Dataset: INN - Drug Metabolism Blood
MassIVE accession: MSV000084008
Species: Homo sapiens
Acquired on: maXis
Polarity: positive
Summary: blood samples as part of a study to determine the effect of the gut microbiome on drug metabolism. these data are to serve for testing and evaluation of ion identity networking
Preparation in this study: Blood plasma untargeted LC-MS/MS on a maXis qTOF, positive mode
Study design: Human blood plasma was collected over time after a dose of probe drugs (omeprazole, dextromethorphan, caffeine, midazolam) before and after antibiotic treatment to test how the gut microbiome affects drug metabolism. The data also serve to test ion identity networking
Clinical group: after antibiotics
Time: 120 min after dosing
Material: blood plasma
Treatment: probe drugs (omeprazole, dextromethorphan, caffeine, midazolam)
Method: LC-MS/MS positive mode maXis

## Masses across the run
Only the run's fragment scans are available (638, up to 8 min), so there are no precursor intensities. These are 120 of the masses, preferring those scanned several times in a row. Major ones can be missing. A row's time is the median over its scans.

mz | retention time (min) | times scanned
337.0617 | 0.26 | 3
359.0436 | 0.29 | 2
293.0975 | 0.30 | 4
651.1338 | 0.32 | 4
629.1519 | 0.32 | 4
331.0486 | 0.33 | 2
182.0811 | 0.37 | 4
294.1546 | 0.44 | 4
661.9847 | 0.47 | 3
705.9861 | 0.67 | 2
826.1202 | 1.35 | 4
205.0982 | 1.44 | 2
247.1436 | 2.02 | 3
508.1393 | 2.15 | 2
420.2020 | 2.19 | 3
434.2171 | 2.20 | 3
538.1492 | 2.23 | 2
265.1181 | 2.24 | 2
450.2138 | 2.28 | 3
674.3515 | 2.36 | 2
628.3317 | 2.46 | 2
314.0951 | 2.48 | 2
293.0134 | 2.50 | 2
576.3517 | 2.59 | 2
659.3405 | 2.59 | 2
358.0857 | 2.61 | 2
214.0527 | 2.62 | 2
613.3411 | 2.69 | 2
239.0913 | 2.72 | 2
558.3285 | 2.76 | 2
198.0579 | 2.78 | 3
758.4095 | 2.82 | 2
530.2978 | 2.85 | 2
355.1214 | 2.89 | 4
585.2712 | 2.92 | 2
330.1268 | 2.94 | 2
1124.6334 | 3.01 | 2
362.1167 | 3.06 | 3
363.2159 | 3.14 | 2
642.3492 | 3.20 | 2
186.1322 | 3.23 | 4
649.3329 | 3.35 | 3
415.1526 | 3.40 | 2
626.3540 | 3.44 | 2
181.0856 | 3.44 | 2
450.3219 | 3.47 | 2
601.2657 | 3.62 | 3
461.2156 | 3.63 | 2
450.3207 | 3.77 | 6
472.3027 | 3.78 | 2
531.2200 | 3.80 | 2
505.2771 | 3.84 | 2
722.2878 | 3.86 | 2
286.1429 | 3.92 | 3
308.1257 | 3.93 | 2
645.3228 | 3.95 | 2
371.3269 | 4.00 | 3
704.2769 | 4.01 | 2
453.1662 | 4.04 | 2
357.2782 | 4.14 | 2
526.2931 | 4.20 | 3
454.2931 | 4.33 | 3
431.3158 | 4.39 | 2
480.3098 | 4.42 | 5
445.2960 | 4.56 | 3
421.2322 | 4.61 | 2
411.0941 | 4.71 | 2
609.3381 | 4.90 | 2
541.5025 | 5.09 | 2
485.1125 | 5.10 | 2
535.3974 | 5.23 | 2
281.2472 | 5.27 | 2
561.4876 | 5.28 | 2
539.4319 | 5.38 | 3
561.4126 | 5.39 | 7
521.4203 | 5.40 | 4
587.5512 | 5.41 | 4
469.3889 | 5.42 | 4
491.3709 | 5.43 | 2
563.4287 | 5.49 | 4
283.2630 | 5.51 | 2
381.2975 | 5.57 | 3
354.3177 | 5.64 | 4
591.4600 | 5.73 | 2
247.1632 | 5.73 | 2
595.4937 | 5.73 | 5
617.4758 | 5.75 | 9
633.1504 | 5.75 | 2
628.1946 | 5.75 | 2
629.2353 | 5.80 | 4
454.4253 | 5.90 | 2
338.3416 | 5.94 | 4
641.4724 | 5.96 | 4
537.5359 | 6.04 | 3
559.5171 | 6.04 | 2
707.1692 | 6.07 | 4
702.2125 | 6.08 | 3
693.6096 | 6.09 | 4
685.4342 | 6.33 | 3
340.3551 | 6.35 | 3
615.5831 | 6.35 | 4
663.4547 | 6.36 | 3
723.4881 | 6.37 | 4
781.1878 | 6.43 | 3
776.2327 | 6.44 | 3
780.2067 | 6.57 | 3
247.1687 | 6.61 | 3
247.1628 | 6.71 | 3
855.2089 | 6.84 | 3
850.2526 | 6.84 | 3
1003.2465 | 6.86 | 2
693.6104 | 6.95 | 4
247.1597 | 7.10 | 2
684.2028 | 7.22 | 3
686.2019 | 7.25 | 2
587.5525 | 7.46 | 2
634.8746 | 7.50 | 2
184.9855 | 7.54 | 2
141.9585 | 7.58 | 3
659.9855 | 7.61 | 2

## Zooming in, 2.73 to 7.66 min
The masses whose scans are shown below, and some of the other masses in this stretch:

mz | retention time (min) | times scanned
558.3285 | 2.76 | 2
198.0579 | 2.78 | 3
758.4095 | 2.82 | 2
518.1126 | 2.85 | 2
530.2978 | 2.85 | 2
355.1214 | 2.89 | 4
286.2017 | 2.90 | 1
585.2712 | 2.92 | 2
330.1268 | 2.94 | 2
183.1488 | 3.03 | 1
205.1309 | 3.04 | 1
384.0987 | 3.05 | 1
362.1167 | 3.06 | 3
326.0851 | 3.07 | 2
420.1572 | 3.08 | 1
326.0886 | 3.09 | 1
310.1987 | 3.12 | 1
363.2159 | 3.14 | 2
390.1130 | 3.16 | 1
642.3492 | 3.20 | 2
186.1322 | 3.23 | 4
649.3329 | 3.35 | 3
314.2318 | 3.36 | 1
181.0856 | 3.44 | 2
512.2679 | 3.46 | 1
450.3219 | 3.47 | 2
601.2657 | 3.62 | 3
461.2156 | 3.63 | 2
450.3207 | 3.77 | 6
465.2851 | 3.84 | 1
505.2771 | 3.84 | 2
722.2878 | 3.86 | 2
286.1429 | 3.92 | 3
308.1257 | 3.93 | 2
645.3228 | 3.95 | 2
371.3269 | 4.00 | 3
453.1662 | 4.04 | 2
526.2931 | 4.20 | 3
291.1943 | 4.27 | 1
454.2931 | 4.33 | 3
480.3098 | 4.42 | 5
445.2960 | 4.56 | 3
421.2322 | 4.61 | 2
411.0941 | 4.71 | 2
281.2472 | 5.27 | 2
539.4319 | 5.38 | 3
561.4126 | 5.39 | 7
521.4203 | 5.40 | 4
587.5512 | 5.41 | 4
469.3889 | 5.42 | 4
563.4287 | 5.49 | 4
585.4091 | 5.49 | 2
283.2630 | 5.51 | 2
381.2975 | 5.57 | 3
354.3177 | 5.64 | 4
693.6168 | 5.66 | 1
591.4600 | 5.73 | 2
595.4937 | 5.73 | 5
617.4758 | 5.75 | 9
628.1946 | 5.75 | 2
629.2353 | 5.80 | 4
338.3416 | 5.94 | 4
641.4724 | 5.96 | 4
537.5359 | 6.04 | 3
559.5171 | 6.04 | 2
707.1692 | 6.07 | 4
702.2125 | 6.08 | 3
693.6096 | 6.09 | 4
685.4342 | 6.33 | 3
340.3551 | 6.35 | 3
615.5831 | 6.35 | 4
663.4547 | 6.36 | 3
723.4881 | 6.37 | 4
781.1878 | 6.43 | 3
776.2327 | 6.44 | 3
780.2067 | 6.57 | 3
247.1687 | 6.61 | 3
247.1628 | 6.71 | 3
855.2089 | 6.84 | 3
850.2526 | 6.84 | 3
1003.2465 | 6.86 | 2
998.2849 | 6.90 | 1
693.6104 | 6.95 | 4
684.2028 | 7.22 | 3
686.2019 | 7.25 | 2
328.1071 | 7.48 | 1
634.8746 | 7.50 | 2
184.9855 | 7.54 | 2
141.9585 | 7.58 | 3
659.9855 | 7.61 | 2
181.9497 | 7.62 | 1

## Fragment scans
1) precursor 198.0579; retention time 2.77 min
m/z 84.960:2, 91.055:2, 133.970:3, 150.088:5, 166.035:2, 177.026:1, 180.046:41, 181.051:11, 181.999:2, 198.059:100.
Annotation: Ion C9H12NO2S+, likely [M+H]+ of C9H11NO2S; structure open. A better scan would help confirm this. (p = 0.76).
Annotated peaks:
m/z 91.055 C7H7+ (C2H5NO2S lost)
m/z 180.046 C9H10NOS+ (H2O lost)
m/z 198.059 C9H12NO2S+ precursor

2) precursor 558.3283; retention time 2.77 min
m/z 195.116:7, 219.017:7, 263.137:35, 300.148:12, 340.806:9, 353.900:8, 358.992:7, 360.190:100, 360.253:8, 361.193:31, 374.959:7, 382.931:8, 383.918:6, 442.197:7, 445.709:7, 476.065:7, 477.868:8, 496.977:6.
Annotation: Ion formula probably C29H44N5O6+. (p = 0.65).
Annotated peaks:
m/z 195.116 C15H15+
m/z 442.197 C23H28N3O6+ (C6H16N2 lost)

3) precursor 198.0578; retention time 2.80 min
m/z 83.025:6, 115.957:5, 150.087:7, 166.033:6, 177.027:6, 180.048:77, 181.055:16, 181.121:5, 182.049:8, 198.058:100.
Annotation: Ion C9H12NO2S+, likely [M+H]+ of C9H11NO2S; structure open. (p = 0.81).
Annotated peaks:
m/z 166.033 C8H8NOS+ (CH4O lost)
m/z 180.048 C9H10NOS+ (H2O lost)
m/z 198.058 C9H12NO2S+ precursor

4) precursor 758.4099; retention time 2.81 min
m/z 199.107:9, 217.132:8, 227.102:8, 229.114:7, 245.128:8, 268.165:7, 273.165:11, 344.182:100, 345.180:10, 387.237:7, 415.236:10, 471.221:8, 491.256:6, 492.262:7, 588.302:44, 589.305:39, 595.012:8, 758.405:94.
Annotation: Ion C37H56N7O10+, likely [M+H]+ of C37H55N7O10; structure open. (p = 0.84). Class: Carboxylic acids and derivatives.
Structure candidates for C37H55N7O10 [M+H]+, most likely first:
CC(NC(=O)C(N)C(C)C)C(=O)N1CCCC1C(=O)NC(Cc1ccccc1)C(=O)N1CCCC1C(=O)NC(CCC(=O)O)C(=O)NC(C(=O)O)C(C)C (in silico) 0.22
not listed 0.78
Annotated peaks:
m/z 199.107 C9H15N2O3+
m/z 217.132 C13H17N2O+
m/z 229.114 C5H17N4O6+
m/z 245.128 C14H17N2O2+
m/z 268.165 C13H22N3O3+
m/z 758.405 C37H56N7O10+ precursor

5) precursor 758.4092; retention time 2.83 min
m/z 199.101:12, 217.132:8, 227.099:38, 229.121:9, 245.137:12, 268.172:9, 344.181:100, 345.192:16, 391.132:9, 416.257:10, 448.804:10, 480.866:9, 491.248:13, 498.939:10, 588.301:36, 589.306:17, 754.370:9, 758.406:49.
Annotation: Ion C37H56N7O10+, likely [M+H]+ of C37H55N7O10; structure open. (p = 0.82). Class: Carboxylic acids and derivatives. A better scan would help confirm this.
Structure candidates for C37H55N7O10 [M+H]+, most likely first:
CC(NC(=O)C(N)C(C)C)C(=O)N1CCCC1C(=O)NC(Cc1ccccc1)C(=O)N1CCCC1C(=O)NC(CCC(=O)O)C(=O)NC(C(=O)O)C(C)C (in silico) 0.18
not listed 0.82
Annotated peaks:
m/z 227.099 C5H15N4O6+
m/z 758.406 C37H56N7O10+ precursor

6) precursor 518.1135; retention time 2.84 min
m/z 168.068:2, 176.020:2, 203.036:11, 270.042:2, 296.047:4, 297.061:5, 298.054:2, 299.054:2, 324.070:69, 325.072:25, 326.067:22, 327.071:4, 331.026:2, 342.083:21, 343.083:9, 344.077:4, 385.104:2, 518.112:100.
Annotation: Tentatively 1-hydroxymidazolam beta-glucuronide, O=C(O)C1OC(OCc2ncc3n2-c2ccc(Cl)cc2C(c2ccccc2F)=NC3)C(O)C(O)C1O or a related isomer (C24H21ClFN3O7, [M+H]+). (p = 0.65) Class: Benzodiazepines.

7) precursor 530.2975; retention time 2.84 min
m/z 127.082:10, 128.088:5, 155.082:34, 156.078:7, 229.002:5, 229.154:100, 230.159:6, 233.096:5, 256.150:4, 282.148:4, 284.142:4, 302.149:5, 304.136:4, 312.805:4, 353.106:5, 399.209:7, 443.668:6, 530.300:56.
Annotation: Ion formula probably C27H40N5O6+. (p = 0.53).
Structure candidates for C27H39N5O6 [M+H]+, most likely first:
CCC(C)C(NC(=O)C1CCCN1C(=O)C(Cc1ccccc1)NC(=O)C1CCCN1C(=O)CN)C(=O)O 0.12
CC=C(NC(=O)C(C)N)C(=O)NC(Cc1ccccc1)C(=O)N1CCCC1C(=O)NC(CC(C)C)C(=O)O (in silico) 0.05
CC(C)CC(NC(=O)C1CCCN1C(=O)C(Cc1ccccc1)NC(=O)C1CCCN1C(=O)CN)C(=O)O 0.03
not listed 0.80
Annotated peaks:
m/z 155.082 C7H11N2O2+
m/z 229.154 C11H21N2O3+
m/z 233.096 C17H13O+
m/z 256.150 C8H22N3O6+
m/z 284.142 C21H18N+
m/z 399.209 C26H27N2O2+
m/z 530.300 C27H40N5O6+ precursor

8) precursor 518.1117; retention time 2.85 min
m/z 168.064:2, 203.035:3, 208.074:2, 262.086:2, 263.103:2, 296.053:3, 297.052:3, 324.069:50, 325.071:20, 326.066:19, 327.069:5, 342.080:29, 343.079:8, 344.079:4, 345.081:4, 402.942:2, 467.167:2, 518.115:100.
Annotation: Tentatively 1-hydroxymidazolam beta-glucuronide, O=C(O)C1OC(OCc2ncc3n2-c2ccc(Cl)cc2C(c2ccccc2F)=NC3)C(O)C(O)C1O or a related isomer (C24H21ClFN3O7, [M+H]+). (p = 0.64). Class: Benzodiazepines.
Annotated peaks:
m/z 168.064 C8H10NO3+
m/z 342.080 C18H14ClFN3O+ (C6H8O6 lost)
m/z 518.115 C24H22ClFN3O7+ precursor

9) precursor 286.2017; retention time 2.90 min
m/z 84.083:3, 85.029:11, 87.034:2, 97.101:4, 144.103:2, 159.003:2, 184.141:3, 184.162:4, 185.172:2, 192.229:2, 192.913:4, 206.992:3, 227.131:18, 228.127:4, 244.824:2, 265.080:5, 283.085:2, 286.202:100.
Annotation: The ion is C15H28NO4+.

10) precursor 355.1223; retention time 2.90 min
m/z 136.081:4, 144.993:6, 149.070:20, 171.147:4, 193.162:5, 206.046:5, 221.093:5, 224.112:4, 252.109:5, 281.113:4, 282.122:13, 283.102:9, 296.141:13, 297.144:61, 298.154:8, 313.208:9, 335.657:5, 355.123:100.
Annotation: Ion formula probably C17H20N2NaO5+. This ion alone may not settle the call.

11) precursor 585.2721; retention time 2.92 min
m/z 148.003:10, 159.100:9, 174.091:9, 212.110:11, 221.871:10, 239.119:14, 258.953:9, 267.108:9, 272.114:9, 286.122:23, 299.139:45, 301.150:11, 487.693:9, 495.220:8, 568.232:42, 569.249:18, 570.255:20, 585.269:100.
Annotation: Ion formula probably C33H37N4O6+. (p = 0.84). Class: Tetrapyrroles and derivatives. A better scan would help confirm this.
Structure candidates for C33H36N4O6 [M+H]+, most likely first:
C=CC1=C(C)C(=O)NC1=Cc1[nH]c(Cc2[nH]c(C=C3NC(=O)C(C)=C3C=C)c(C)c2CCC(=O)O)c(CCC(=O)O)c1C 0.06
C=Cc1c(Cc2[nH]c(C=C3NC(=O)C(CCC(=O)O)=C3C)c(C)c2C=C)[nH]c(C=C2NC(=O)C(CCC(=O)O)=C2C)c1C 0.03
C=Cc1c(Cc2[nH]c(C=C3NC(=O)C(C)=C3CCC(=O)O)c(C)c2C=C)[nH]c(C=C2NC(=O)C(C)=C2CCC(=O)O)c1C 0.03
not listed 0.88
Annotated peaks:
m/z 159.100 C8H15O3+
m/z 174.091 C11H12NO+
m/z 239.119 C15H15N2O+
m/z 267.108 C11H15N4O4+
m/z 272.114 C12H18NO6+
m/z 286.122 C20H16NO+
m/z 301.150 C12H21N4O5+
m/z 585.269 C33H37N4O6+ precursor

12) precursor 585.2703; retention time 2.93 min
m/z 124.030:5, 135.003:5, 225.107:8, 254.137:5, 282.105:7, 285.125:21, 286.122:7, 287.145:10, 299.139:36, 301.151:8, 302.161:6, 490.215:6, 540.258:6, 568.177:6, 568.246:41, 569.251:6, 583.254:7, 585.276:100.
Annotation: Ion formula probably C33H37N4O6+. (p = 0.71). Class: Tetrapyrroles and derivatives.
Structure candidates for C33H36N4O6 [M+H]+, most likely first:
C=CC1=C(C)C(=O)NC1=Cc1[nH]c(Cc2[nH]c(C=C3NC(=O)C(C)=C3C=C)c(C)c2CCC(=O)O)c(CCC(=O)O)c1C 0.08
C=Cc1c(Cc2[nH]c(C=C3NC(=O)C(CCC(=O)O)=C3C)c(C)c2C=C)[nH]c(C=C2NC(=O)C(CCC(=O)O)=C2C)c1C 0.03
C=Cc1c(Cc2[nH]c(C=C3NC(=O)C(C)=C3CCC(=O)O)c(C)c2C=C)[nH]c(C=C2NC(=O)C(C)=C2CCC(=O)O)c1C 0.03
not listed 0.86
Annotated peaks:
m/z 135.003 C2H3N2O5+
m/z 225.107 C7H17N2O6+
m/z 286.122 C20H16NO+
m/z 287.145 C21H19O+
m/z 302.161 C14H24NO6+
m/z 490.215 C31H28N3O3+
m/z 568.246 C33H34N3O6+ (NH3 lost)
m/z 585.276 C33H37N4O6+ precursor

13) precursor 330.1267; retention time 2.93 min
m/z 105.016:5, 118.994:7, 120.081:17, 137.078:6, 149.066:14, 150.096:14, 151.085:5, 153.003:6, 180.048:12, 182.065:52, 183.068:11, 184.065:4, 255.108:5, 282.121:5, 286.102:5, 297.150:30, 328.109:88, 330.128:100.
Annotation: Ion formula probably C17H20N3O2S+.

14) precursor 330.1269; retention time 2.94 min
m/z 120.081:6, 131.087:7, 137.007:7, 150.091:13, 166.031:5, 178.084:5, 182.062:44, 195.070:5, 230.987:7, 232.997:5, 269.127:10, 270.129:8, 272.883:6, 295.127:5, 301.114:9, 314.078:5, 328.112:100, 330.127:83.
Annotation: The ion is C17H20N3O2S+.

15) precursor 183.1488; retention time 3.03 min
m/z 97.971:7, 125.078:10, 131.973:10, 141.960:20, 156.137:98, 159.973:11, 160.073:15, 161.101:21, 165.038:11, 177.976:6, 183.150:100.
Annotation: Ion C10H19N2O+, likely [M+H]+ of C10H18N2O; structure open. (p = 0.78).
Annotated peaks:
m/z 156.137 C9H18NO+ (HCN lost)
m/z 183.150 C10H19N2O+ precursor

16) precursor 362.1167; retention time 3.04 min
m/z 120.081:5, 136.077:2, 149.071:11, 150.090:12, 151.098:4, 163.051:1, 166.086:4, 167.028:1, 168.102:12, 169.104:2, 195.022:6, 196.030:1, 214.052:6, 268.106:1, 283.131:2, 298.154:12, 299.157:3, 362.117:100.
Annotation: Tentative: Omeprazole sulfone (C17H19N3O4S, [M+H]+), c1nc(CS(=O)(=O)c2nc3cc(OC)ccc3[nH]2)c(C)c(OC)c1C, or a close isomer. (Organoheterocyclic compounds / Benzimidazoles).
Annotated peaks:
m/z 120.081 C8H10N+
m/z 136.077 C5H14NOS+
m/z 149.071 C8H9N2O+
m/z 150.090 C9H12NO+
m/z 166.086 C9H12NO2+ (C8H8N2O2S lost)
m/z 168.102 C9H14NO2+ (C8H6N2O2S lost)
m/z 298.154 C17H20N3O2+ (O2S lost)
m/z 362.117 C17H20N3O4S+ precursor

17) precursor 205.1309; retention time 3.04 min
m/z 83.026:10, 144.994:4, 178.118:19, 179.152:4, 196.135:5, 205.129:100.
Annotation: Appears at about the same time as scan 15, and the two masses fit one molecule, C10H18N2O, as [M+H]+ there and [M+Na]+ here. The ion is then C10H18N2NaO+.

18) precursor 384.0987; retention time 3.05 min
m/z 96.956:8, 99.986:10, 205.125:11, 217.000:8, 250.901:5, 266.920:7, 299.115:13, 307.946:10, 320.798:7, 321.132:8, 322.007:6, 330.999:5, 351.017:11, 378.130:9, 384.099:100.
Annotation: Elutes with scan 16, and the two masses fit one molecule, C17H19N3O4S, as [M+H]+ there and [M+Na]+ here. So this ion is probably C17H19N3NaO4S+.

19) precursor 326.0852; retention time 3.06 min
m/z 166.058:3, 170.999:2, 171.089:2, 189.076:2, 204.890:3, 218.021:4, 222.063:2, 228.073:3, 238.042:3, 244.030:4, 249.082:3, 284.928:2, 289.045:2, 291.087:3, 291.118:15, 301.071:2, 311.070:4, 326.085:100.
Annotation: Tentatively Midazolam, Cc1ncc2n1-c1ccc(Cl)cc1C(c1ccccc1F)=NC2 (C18H13ClFN3, [M+H]+).

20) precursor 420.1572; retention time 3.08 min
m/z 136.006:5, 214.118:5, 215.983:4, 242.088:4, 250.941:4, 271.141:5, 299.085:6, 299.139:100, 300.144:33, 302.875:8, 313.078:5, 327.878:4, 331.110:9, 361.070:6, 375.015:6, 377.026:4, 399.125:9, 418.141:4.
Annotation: Ion C20H26N3O5S+, likely [M+H]+ of C20H25N3O5S; structure open. (p = 0.72).
Annotated peaks:
m/z 136.006 C3H6NO3S+
m/z 214.118 C9H16N3O3+
m/z 271.141 C16H19N2O2+ (C4H7NO3S lost)
m/z 299.085 C16H15N2O2S+ (C4H11NO3 lost)
m/z 313.078 C16H13N2O5+
m/z 331.110 C17H19N2O3S+ (C3H7NO2 lost)

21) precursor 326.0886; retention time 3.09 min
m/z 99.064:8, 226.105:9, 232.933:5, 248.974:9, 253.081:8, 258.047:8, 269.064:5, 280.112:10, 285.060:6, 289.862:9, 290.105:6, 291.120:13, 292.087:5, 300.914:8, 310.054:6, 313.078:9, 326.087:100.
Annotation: Ion formula probably C18H14ClFN3+.

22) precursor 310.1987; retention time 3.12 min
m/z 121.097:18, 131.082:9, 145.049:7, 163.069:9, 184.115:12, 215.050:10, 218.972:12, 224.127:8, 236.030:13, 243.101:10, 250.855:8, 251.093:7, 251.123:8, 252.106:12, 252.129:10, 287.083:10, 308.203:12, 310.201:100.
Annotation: Ion formula probably C17H28NO4+. A better scan would help confirm this.

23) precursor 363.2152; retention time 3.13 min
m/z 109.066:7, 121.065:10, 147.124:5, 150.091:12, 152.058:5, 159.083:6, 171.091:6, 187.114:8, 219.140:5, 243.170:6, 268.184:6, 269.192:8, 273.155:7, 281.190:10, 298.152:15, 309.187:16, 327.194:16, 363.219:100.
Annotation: Neutral losses: 2 H2O to 327.194. Small ions: 147.124 C5H15N4O+, 109.066 C7H9O+.

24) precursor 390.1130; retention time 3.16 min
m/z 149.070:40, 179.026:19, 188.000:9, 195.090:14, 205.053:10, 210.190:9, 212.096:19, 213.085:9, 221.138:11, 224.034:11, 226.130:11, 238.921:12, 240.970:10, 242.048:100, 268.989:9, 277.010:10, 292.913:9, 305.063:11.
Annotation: [M+H]+ of C18H19N3O5S, probably COC(=O)c1cnc(CS(=O)c2nc3ccc(OC)cc3[nH]2)c(C)c1OC. (p = 0.73). Class: Benzimidazoles.
Structure candidates for C18H19N3O5S [M+H]+, most likely first:
COC(=O)c1cnc(CS(=O)c2nc3ccc(OC)cc3[nH]2)c(C)c1OC 0.73
not listed 0.27
Annotated peaks:
m/z 149.070 C8H9N2O+ (piece *c1nc2ccc(OC)cc2[nH]1)
m/z 188.000 C6H6NO4S+
m/z 195.090 C13H11N2+ (C5H9NO5S lost)
m/z 205.053 C8H13O4S+ (C10H7N3O lost)
m/z 213.085 C9H13N2O4+ (C9H7NOS lost)
m/z 242.048 C10H12NO4S+ (piece *S(=O)Cc1ncc(C(=O)OC)c(OC)c1C)

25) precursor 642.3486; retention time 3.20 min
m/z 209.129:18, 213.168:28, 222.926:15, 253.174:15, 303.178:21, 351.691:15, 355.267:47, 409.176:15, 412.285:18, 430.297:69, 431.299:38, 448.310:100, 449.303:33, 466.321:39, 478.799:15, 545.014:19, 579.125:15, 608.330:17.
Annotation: Ion formula probably C32H52NO12+. A better scan would help confirm this. (p = 0.73).
Structure candidates for C32H51NO12 [M+H]+, most likely first:
CC(CCC(=O)NCC(=O)O)C1CCC2C3C(O)CC4CC(OC5OC(C(=O)O)C(O)C(O)C5O)CCC4(C)C3CC(O)C12C 0.24
CC(CCC(=O)NCC(=O)O)C1CCC2C3CCC4CC(OC5OC(C(=O)O)C(O)C(O)C5O)CC(O)C4(C)C3CC(O)C12C 0.04
not listed 0.72
Annotated peaks:
m/z 303.178 C15H27O6+
m/z 430.297 C26H40NO4+
m/z 431.299 C23H43O7+
m/z 449.303 C30H41O3+
m/z 466.321 C26H44NO6+ (C6H8O6 lost)

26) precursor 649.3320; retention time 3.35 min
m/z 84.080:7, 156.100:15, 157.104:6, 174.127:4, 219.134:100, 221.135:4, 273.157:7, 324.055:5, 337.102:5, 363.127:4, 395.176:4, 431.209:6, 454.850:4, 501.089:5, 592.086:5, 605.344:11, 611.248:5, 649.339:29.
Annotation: Neutral losses: CO2 to 605.344. Small ions: 84.080 C5H10N+.

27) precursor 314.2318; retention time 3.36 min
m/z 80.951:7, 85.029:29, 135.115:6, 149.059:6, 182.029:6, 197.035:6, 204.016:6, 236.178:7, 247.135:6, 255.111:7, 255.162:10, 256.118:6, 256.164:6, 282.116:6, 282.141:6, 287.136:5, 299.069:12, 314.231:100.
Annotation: The ion is C17H32NO4+. A better scan would help confirm this.

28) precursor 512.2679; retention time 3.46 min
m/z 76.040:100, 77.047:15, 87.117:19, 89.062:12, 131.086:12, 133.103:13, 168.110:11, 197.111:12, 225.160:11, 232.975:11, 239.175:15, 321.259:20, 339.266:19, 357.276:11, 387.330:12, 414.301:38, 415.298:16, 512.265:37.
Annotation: Ion formula probably C26H42NO7S+. (p = 0.55). Class: Steroids and steroid derivatives.
Structure candidates, most likely first:
CC(CCC(=O)NCC(=O)O)C1CCC2C3C(O)CC4CC(OS(=O)(=O)O)CCC4(C)C3CCC12C as [M+H-H2O]+ 0.12
CC(CCC(=O)NCC(=O)O)C1CCC2C3CC=C4CC(OS(=O)(=O)O)CCC4(C)C3CCC12C as [M+H]+ 0.08
not listed 0.80
Annotated peaks:
m/z 76.040 C2H6NO2+
m/z 87.117 C6H15+
m/z 131.086 C10H11+
m/z 133.103 C7H17S+
m/z 232.975 C7H5O7S+
m/z 339.266 C24H35O+ (C2H7NO6S lost)
m/z 357.276 C24H37O2+ (C2H5NO5S lost)
m/z 414.301 C26H40NO3+ (H2O4S lost)
m/z 512.265 C26H42NO7S+ precursor

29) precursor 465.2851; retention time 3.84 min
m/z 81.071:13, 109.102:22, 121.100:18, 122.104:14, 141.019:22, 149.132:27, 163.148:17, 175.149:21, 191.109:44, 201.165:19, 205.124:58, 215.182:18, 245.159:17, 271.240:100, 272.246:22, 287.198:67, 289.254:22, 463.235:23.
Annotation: Ion formula probably C26H41O7+. (p = 0.57).
Annotated peaks:
m/z 81.071 C6H9+
m/z 109.102 C8H13+
m/z 121.100 C9H13+
m/z 141.019 C6H5O4+
m/z 149.132 C11H17+
m/z 163.148 C12H19+
m/z 175.149 C13H19+
m/z 201.165 C15H21+
m/z 205.124 C13H17O2+
m/z 271.240 C20H31+ (C6H10O7 lost)
m/z 287.198 C19H27O2+ (C7H14O5 lost)
m/z 289.254 C20H33O+ (C6H8O6 lost)

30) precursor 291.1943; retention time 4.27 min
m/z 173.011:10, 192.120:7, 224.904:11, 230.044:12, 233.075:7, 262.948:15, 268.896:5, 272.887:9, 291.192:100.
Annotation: Ion formula probably C16H28NaO3+. This ion alone may not settle the call.

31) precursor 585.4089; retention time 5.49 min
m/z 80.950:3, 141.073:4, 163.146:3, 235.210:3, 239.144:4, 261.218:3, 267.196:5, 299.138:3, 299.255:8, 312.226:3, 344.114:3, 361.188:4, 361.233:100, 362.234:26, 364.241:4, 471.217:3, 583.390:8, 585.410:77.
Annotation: Tentative formulas, best first: C35H57N2O3S+ 0.45.

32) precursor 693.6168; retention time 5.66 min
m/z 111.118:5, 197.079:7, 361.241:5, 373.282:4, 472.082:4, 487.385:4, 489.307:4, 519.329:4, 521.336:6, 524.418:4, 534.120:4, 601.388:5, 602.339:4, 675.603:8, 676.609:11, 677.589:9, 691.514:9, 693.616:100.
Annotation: Neutral losses: H2O to 675.603. Small ions: 111.118 C8H15+.

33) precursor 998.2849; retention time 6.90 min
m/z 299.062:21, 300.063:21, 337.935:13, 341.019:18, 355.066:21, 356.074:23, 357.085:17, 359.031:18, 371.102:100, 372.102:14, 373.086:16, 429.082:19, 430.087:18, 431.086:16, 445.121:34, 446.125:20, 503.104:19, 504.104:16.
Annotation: Likely siloxane background ion. A better scan would help confirm this. (p = 0.92)

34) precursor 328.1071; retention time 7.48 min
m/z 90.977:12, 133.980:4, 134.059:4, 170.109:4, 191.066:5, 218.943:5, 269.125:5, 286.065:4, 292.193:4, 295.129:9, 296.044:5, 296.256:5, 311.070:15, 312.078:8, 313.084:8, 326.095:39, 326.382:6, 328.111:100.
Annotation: Tentative formulas, best first: C15H17F3N3S+ 0.63. The first would be C15H16F3N3S as [M+H]+. Assuming C15H17F3N3S+: peaks explained: 312.078 C14H13F3N3S+, 286.065 C12H11F3N3S+, 269.125 C14H16F3N2+, 191.066 C12H9F2+, 170.109 C8H13FN3+.

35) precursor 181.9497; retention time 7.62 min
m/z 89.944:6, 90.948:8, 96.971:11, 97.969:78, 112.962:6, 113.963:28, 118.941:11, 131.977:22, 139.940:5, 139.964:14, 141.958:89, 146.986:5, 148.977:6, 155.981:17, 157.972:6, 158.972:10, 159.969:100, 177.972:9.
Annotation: Likely inorganic or metal-containing ion. (p = 0.80)

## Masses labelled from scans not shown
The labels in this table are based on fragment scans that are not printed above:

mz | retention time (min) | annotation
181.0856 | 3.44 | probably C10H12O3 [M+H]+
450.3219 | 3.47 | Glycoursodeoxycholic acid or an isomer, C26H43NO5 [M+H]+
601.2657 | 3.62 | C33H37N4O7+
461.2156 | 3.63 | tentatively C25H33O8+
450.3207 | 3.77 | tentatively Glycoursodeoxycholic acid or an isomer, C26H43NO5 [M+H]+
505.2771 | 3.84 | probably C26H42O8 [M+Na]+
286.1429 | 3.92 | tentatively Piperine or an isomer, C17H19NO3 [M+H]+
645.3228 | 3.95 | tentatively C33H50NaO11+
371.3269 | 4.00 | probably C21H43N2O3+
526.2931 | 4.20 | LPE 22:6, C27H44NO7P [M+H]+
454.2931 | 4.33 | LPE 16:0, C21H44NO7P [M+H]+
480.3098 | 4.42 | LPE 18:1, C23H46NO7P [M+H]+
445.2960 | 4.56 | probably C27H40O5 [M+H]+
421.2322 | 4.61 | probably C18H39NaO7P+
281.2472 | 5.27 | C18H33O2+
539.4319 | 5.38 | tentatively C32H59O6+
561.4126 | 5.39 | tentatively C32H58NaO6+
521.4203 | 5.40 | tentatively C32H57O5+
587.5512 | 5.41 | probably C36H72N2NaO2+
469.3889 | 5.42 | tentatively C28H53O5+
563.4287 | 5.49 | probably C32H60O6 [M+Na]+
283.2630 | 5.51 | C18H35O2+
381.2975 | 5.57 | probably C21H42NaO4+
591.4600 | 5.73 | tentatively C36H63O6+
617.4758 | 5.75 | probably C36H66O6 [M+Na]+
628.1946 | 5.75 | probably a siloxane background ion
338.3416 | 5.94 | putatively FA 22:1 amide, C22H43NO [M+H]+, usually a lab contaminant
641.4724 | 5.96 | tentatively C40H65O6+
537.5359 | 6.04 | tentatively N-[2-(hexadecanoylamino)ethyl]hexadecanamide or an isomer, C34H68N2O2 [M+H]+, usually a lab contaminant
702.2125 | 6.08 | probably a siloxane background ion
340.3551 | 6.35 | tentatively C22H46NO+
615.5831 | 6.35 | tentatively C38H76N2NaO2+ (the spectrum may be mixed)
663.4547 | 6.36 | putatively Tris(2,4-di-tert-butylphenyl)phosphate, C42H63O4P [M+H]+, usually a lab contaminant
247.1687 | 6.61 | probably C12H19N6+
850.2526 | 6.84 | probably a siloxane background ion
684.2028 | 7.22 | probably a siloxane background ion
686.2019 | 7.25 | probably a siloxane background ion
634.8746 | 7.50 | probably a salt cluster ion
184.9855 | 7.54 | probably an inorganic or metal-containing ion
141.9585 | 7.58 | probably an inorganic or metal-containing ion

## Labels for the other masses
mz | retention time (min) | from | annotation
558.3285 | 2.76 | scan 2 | tentatively C29H44N5O6+
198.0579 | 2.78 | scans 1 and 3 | probably C9H11NO2S [M+H]+
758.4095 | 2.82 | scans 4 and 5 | probably C37H55N7O10 [M+H]+
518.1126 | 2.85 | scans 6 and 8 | tentatively 1-hydroxymidazolam beta-glucuronide or an isomer, C24H21ClFN3O7 [M+H]+
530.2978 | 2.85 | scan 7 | tentatively C27H40N5O6+
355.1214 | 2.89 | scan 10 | tentatively C17H20N2NaO5+
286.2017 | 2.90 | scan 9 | probably C15H28NO4+
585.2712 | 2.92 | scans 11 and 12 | tentatively C33H37N4O6+
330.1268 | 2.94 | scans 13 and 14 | tentatively C17H20N3O2S+
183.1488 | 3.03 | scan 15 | probably C10H18N2O [M+H]+
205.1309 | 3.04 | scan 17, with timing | probably [M+Na]+ of the molecule that gives 183.1488 (C10H18N2O)
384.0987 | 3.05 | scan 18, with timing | probably [M+Na]+ of the molecule that gives 362.1167 (tentatively Omeprazole sulfone or an isomer)
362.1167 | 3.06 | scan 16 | tentatively Omeprazole sulfone or an isomer, C17H19N3O4S [M+H]+
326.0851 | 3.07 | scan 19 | tentatively Midazolam, C18H13ClFN3 [M+H]+
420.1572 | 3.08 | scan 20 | probably C20H25N3O5S [M+H]+
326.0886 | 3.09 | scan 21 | tentatively C18H14ClFN3+
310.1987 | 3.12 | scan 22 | tentatively C17H28NO4+
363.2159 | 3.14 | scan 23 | no label
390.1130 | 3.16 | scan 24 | likely COC(=O)c1cnc(CS(=O)c2nc3ccc(OC)cc3[nH]2)c(C)c1OC, C18H19N3O5S [M+H]+
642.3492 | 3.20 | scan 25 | tentatively C32H52NO12+
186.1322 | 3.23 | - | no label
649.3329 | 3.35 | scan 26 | no label
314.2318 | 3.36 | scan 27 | probably C17H32NO4+
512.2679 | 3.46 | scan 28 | tentatively C26H42NO7S+
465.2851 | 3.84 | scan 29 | tentatively C26H41O7+
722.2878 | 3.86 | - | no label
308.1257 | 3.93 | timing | probably [M+Na]+ of the molecule that gives 286.1429 (tentatively Piperine or an isomer)
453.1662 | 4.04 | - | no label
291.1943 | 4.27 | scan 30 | tentatively C16H28NaO3+
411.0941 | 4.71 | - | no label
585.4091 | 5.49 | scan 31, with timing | probably [M+2Na-H]+ of the molecule that gives 563.4287 (C32H60O6)
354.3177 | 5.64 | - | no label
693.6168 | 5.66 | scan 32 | no label
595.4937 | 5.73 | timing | probably [M+H]+ of the molecule that gives 617.4758 (C36H66O6)
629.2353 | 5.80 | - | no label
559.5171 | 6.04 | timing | probably [M+Na]+ of the molecule that gives 537.5359 (tentatively N-[2-(hexadecanoylamino)ethyl]hexadecanamide or an isomer), usually a lab contaminant
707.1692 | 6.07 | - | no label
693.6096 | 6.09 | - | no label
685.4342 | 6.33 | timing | probably [M+Na]+ of the molecule that gives 663.4547 (putatively Tris(2,4-di-tert-butylphenyl)phosphate), usually a lab contaminant
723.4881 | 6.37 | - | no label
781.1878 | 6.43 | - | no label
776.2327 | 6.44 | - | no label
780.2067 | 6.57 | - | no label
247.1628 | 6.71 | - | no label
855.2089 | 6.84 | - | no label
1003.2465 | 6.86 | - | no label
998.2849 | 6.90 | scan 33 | probably a siloxane background ion
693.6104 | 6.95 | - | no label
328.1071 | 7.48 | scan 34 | no label
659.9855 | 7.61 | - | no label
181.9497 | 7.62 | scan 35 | probably an inorganic or metal-containing ion

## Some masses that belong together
- At 3.03 min, 2 masses probably come from one molecule, C10H18N2O: 183.1488 [M+H]+ and 205.1309 [M+Na]+.
- At 3.06 min, 2 masses probably come from one molecule, tentatively Omeprazole sulfone or an isomer (C17H19N3O4S): 362.1167 [M+H]+ and 384.0987 [M+Na]+.
- At 3.92 min, 2 masses probably come from one molecule, tentatively Piperine or an isomer (C17H19NO3): 286.1429 [M+H]+ and 308.1257 [M+Na]+.
- At 5.49 min, 2 masses probably come from one molecule, C32H60O6: 563.4287 [M+Na]+ and 585.4091 [M+2Na-H]+.
- At 5.75 min, 2 masses probably come from one molecule, C36H66O6: 617.4758 [M+Na]+ and 595.4937 [M+H]+.
- At 6.04 min, 2 masses probably come from one molecule, tentatively N-[2-(hexadecanoylamino)ethyl]hexadecanamide or an isomer (C34H68N2O2), usually a lab contaminant: 537.5359 [M+H]+ and 559.5171 [M+Na]+.
- At 6.36 min, 2 masses probably come from one molecule, putatively Tris(2,4-di-tert-butylphenyl)phosphate (C42H63O4P), usually a lab contaminant: 663.4547 [M+H]+ and 685.4342 [M+Na]+.